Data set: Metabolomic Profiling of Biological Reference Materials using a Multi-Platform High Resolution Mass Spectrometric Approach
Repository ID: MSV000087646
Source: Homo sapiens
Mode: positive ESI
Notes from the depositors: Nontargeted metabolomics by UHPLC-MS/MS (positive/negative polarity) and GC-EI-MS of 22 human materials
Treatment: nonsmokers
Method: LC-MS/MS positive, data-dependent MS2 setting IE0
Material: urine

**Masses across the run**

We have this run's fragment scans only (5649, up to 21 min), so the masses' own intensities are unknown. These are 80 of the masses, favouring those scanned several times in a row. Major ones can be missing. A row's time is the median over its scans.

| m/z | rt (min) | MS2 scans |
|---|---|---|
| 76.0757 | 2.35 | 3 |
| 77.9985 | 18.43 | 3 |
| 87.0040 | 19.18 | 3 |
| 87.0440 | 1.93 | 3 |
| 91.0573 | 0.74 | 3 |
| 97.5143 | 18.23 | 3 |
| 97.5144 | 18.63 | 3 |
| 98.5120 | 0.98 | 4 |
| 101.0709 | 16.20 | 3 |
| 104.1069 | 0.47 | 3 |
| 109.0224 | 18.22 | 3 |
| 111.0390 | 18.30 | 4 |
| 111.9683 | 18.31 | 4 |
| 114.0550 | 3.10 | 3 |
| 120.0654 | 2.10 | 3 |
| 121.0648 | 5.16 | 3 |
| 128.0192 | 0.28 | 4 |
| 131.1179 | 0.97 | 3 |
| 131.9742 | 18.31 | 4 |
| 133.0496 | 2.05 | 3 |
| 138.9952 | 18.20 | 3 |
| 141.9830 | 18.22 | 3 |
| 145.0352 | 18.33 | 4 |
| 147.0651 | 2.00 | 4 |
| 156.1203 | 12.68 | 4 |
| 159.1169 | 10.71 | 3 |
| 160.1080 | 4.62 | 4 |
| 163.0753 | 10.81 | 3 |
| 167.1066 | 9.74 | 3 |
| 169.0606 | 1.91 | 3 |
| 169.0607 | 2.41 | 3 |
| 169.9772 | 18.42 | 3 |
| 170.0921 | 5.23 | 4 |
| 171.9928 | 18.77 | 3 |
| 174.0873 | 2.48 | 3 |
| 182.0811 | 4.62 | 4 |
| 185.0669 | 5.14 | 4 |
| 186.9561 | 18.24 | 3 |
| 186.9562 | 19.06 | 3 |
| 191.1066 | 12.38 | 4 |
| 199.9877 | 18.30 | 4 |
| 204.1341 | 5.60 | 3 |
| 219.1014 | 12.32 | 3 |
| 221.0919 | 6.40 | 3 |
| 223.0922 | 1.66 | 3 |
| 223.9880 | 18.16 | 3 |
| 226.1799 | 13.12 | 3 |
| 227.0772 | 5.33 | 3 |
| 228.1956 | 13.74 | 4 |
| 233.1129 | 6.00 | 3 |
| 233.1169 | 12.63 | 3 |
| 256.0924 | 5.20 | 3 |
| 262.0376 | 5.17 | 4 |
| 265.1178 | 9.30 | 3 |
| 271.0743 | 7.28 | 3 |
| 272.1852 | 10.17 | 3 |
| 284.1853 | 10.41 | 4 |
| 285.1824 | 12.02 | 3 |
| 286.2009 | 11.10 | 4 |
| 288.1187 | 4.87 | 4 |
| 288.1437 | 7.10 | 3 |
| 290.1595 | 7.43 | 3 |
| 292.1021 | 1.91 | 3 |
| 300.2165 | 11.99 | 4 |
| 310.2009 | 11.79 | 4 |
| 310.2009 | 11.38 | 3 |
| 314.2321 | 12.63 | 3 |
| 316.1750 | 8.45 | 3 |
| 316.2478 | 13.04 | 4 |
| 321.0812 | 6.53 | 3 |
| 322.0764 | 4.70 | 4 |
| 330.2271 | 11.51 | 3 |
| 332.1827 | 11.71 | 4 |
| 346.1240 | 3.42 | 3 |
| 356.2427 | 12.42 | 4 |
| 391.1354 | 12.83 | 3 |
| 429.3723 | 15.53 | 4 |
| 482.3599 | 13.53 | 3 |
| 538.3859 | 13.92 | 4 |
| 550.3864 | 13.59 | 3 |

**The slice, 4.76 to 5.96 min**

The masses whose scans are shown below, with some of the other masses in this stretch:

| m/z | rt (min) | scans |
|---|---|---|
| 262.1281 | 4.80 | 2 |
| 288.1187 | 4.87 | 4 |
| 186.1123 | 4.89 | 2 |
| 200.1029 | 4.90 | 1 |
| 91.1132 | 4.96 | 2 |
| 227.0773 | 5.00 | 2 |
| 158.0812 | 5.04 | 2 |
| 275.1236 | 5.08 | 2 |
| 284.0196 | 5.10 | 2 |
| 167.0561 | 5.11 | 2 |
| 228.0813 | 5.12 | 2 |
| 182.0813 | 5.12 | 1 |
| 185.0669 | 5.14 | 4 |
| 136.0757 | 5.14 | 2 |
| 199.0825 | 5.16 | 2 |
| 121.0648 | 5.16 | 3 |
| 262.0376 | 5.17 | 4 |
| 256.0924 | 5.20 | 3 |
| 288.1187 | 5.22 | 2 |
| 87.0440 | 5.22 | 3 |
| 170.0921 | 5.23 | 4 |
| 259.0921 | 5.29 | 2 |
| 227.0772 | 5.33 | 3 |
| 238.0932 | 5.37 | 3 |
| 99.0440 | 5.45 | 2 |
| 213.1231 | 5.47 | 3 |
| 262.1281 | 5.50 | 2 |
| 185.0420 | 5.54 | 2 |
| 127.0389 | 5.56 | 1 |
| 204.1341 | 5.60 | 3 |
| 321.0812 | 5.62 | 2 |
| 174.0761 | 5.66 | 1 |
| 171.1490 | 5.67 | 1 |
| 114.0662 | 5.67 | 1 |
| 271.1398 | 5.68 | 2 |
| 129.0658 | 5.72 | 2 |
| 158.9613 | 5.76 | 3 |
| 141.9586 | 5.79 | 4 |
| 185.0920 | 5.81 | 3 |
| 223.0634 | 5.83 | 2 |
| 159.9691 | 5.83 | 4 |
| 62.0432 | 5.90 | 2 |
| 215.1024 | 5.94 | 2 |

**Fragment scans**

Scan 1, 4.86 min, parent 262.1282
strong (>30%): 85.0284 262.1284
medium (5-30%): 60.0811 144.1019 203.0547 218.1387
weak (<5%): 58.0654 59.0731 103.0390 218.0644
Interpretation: Lipid: CAR 4:1;O2 (C11H19NO6, [M+H]+).
Peak formulas, by exact mass: 58.0654: C3H8N+; 60.0811: C3H10N+; 85.0284: C4H5O2+; 144.1019: C7H14NO2+; 203.0547: C8H11O6+; 218.1387: C10H20NO4+; 262.1284: C11H20NO6+ (precursor)

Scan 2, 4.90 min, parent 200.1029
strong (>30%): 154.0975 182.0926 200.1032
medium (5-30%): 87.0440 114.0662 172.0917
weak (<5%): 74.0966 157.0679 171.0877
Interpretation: C8H14N3O3+; most likely C8H13N3O3 as [M+H]+. No structure assigned. Confidence 0.95. Class: Carboxylic acids and derivatives.
Peak formulas, by exact mass: 87.0440: C4H7O2+; 114.0662: C4H8N3O+; 154.0975: C7H12N3O+; 182.0926: C8H12N3O2+; 200.1032: C8H14N3O3+ (precursor)
Possible structures for C8H13N3O3 [M+H]+ (probability): 0.20 4-(2-imino-3-methyl-5-oxoimidazolidin-1-yl)butanoic acid, CN1CC(=O)N(CCCC(=O)O)C1=N; 0.03 CN1CC(=O)NC1=NCCCC(=O)O (in silico); 0.77 not listed

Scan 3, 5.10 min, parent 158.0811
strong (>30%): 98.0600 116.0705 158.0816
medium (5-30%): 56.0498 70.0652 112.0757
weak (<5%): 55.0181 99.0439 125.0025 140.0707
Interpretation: Ion formula C7H12NO3+; adduct and structure open. Confidence 1.00.
Peak formulas, by exact mass: 56.0498: C3H6N+; 70.0652: C4H8N+; 98.0600: C5H8NO+; 99.0439: C5H7O2+; 112.0757: C6H10NO+; 116.0705: C5H10NO2+; 158.0816: C7H12NO3+ (precursor)
Possible structures for C7H11NO3 [M+H]+ (probability): 0.16 N-acetylproline, CC(=O)N1CCCC1C(=O)O; 0.05 1-acetylpyrrolidine-3-carboxylic acid, CC(=O)N1CCC(C(=O)O)C1; 0.79 not listed

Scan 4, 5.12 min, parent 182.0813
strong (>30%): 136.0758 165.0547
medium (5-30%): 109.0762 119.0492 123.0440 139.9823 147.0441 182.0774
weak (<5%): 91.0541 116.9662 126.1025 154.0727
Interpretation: C9H11NO3, seen as [M+H]+. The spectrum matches Tyrosine, NC(Cc1ccc(O)cc1)C(=O)O (MSI level 2).
Peak formulas, by exact mass: 91.0541: C7H7+; 119.0492: C8H7O+; 123.0440: C7H7O2+; 136.0758: C8H10NO+; 147.0441: C9H7O2+; 165.0547: C9H9O3+

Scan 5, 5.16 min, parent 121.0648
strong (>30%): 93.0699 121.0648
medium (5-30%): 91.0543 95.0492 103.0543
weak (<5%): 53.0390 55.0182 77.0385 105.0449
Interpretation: Ion formula C8H9O+; adduct and structure open. Confidence 1.00.
Peak formulas, by exact mass: 53.0390: C4H5+; 91.0543: C7H7+; 93.0699: C7H9+; 95.0492: C6H7O+; 103.0543: C8H7+; 121.0648: C8H9O+ (precursor)

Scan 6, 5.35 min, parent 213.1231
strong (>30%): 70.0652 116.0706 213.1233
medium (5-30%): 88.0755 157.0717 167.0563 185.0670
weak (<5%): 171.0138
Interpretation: C10H17N2O3+; most likely C10H16N2O3 as [M+H]+. No structure assigned. Confidence 0.94. Class: Carboxylic acids and derivatives.
Peak formulas, by exact mass: 70.0652: C4H8N+; 88.0755: C4H10NO+; 116.0706: C5H10NO2+; 213.1233: C10H17N2O3+ (precursor)
Possible structures for C10H16N2O3 [M+H]+ (probability): 0.58 Pro-Pro, O=C(O)C1CCCN1C(=O)C1CCCN1; 0.42 not listed

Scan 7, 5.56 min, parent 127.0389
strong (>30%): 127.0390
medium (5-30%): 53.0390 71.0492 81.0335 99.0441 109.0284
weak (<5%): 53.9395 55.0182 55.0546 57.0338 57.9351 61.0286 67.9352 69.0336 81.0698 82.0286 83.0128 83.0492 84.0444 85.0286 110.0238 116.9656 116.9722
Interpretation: Ion formula C6H7O3+; adduct and structure open. Confidence 1.00.
Peak formulas, by exact mass: 53.0390: C4H5+; 55.0182: C3H3O+; 55.0546: C4H7+; 57.0338: C3H5O+; 69.0336: C4H5O+; 71.0492: C4H7O+; 81.0335: C5H5O+; 83.0128: C4H3O2+; 83.0492: C5H7O+; 99.0441: C5H7O2+; 109.0284: C6H5O2+; 127.0390: C6H7O3+ (precursor)

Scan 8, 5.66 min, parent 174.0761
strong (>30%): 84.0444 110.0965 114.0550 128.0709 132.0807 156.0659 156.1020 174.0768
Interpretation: C7H12NO4+; most likely C7H11NO4 as [M+H]+. No structure assigned. Confidence 0.71.
Peak formulas, by exact mass: 84.0444: C4H6NO+; 114.0550: C5H8NO2+; 128.0709: C6H10NO2+; 156.0659: C7H10NO3+; 174.0768: C7H12NO4+ (precursor)

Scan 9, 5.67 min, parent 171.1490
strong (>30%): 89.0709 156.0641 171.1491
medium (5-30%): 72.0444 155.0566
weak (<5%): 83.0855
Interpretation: Ion formula C9H19N2O+; adduct and structure open.

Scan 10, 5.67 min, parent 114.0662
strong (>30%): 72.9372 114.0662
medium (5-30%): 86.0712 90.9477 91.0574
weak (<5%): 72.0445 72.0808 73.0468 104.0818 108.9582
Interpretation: Ion formula C4H8N3O+; adduct and structure open. Possibly formed in the source.

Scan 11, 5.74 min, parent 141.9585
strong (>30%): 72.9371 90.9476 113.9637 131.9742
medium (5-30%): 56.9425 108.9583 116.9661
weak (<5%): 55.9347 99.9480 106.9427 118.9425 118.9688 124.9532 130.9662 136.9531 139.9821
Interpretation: Likely inorganic or metal-containing ion. Confidence 0.80.

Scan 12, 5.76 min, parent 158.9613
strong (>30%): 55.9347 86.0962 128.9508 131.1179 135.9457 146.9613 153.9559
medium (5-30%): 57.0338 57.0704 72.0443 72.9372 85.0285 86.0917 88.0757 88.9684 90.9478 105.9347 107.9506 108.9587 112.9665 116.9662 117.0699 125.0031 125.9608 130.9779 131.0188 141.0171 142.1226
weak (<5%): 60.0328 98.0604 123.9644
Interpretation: Likely salt cluster ion. Confidence 0.80.

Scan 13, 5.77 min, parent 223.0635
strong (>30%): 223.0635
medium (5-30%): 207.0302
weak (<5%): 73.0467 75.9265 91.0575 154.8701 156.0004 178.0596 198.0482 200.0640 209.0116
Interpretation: Likely siloxane background ion. Confidence 0.95.

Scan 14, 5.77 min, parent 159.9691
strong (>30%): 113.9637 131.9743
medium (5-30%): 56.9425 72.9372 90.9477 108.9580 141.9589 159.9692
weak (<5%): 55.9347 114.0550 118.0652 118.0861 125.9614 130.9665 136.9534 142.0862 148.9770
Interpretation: Likely inorganic or metal-containing ion. Confidence 0.80.

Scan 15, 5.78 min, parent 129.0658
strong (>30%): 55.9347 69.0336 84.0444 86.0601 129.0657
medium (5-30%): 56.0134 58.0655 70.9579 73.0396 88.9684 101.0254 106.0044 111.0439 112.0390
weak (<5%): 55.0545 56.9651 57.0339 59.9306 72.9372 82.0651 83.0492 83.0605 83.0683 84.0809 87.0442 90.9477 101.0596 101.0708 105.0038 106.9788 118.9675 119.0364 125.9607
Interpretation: Ion formula C5H9N2O2+; adduct and structure open. Confidence 1.00.
Peak formulas, by exact mass: 56.0134: C2H2NO+; 58.0655: C3H8N+; 69.0336: C4H5O+; 73.0396: C2H5N2O+; 84.0444: C4H6NO+; 86.0601: C4H8NO+; 112.0390: C5H6NO2+; 129.0657: C5H9N2O2+ (precursor)

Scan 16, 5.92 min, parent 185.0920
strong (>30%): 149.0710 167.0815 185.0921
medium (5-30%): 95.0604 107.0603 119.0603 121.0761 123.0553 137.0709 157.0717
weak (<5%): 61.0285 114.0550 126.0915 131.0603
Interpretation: C8H13N2O3+; most likely C8H12N2O3 as [M+H]+. No structure assigned. Confidence 0.96. Class: Diazines.
Peak formulas, by exact mass: 95.0604: C5H7N2+; 107.0603: C6H7N2+; 119.0603: C7H7N2+; 121.0761: C7H9N2+; 123.0553: C6H7N2O+; 131.0603: C8H7N2+; 137.0709: C7H9N2O+; 149.0710: C8H9N2O+; 167.0815: C8H11N2O2+; 185.0921: C8H13N2O3+ (precursor)
Possible structures for C8H12N2O3 [M+H]+ (probability): 0.19 4-pyrazin-2-ylbutane-1,2,3-triol, OCC(O)C(O)Cc1cnccn1; 0.18 3-[3-(hydroxymethyl)pyrazin-2-yl]propane-1,2-diol, OCc1nccnc1CC(O)CO; 0.63 not listed

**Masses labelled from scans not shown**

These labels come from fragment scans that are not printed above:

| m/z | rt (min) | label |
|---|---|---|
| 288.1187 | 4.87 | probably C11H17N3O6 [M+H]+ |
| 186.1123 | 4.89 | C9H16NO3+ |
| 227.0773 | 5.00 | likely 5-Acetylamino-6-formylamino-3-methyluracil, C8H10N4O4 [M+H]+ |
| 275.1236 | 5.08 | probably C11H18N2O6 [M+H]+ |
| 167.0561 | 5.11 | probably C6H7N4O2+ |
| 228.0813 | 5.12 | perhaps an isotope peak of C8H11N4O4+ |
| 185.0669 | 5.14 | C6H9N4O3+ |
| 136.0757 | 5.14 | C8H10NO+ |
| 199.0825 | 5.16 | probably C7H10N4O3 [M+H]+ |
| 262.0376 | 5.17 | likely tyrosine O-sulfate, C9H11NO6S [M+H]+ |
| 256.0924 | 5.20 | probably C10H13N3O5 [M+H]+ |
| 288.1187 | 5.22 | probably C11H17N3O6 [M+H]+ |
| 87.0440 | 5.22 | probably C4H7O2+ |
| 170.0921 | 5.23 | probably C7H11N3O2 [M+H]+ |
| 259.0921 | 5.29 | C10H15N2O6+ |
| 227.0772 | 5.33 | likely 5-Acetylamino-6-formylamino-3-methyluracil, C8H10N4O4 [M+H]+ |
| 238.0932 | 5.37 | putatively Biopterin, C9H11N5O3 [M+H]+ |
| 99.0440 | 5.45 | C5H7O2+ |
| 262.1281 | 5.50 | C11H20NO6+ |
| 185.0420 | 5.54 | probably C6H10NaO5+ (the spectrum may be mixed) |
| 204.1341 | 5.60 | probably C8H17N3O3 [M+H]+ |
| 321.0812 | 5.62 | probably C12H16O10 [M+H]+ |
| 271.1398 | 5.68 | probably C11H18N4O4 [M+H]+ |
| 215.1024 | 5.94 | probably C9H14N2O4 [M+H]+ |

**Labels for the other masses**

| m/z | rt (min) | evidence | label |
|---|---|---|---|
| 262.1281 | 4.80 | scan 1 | CAR 4:1;O2, C11H19NO6 [M+H]+ |
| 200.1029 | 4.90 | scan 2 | probably C8H13N3O3 [M+H]+ |
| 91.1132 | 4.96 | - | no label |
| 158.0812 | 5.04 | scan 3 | C7H12NO3+ |
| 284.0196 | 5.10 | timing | probably [M+Na]+ of the molecule that gives 262.0376 (likely tyrosine O-sulfate) |
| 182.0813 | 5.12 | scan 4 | putatively Tyrosine, C9H11NO3 [M+H]+ |
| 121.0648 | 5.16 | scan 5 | C8H9O+ |
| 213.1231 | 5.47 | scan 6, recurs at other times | probably C10H16N2O3 [M+H]+ (perhaps background, or a peak's tail) |
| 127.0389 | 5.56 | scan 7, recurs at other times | C6H7O3+ (perhaps background, or a peak's tail) |
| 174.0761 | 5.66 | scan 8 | probably C7H11NO4 [M+H]+ |
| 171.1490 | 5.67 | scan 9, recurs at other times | probably C9H19N2O+ (perhaps background, or a peak's tail) |
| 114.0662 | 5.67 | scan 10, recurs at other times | probably C4H8N3O+ (perhaps background, or a peak's tail) |
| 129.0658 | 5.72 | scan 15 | C5H9N2O2+ |
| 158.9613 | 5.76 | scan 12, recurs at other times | probably a salt cluster ion (perhaps background, or a peak's tail) |
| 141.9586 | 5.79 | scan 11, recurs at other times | probably an inorganic or metal-containing ion (perhaps background, or a peak's tail) |
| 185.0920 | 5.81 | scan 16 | probably C8H12N2O3 [M+H]+ |
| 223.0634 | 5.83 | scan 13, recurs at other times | probably a siloxane background ion (perhaps background, or a peak's tail) |
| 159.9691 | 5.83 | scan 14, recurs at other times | probably an inorganic or metal-containing ion (perhaps background, or a peak's tail) |
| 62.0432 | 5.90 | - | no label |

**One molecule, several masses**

- At 5.17 min, 2 masses probably come from one molecule, likely tyrosine O-sulfate (C9H11NO6S): 262.0376 [M+H]+ and 284.0196 [M+Na]+.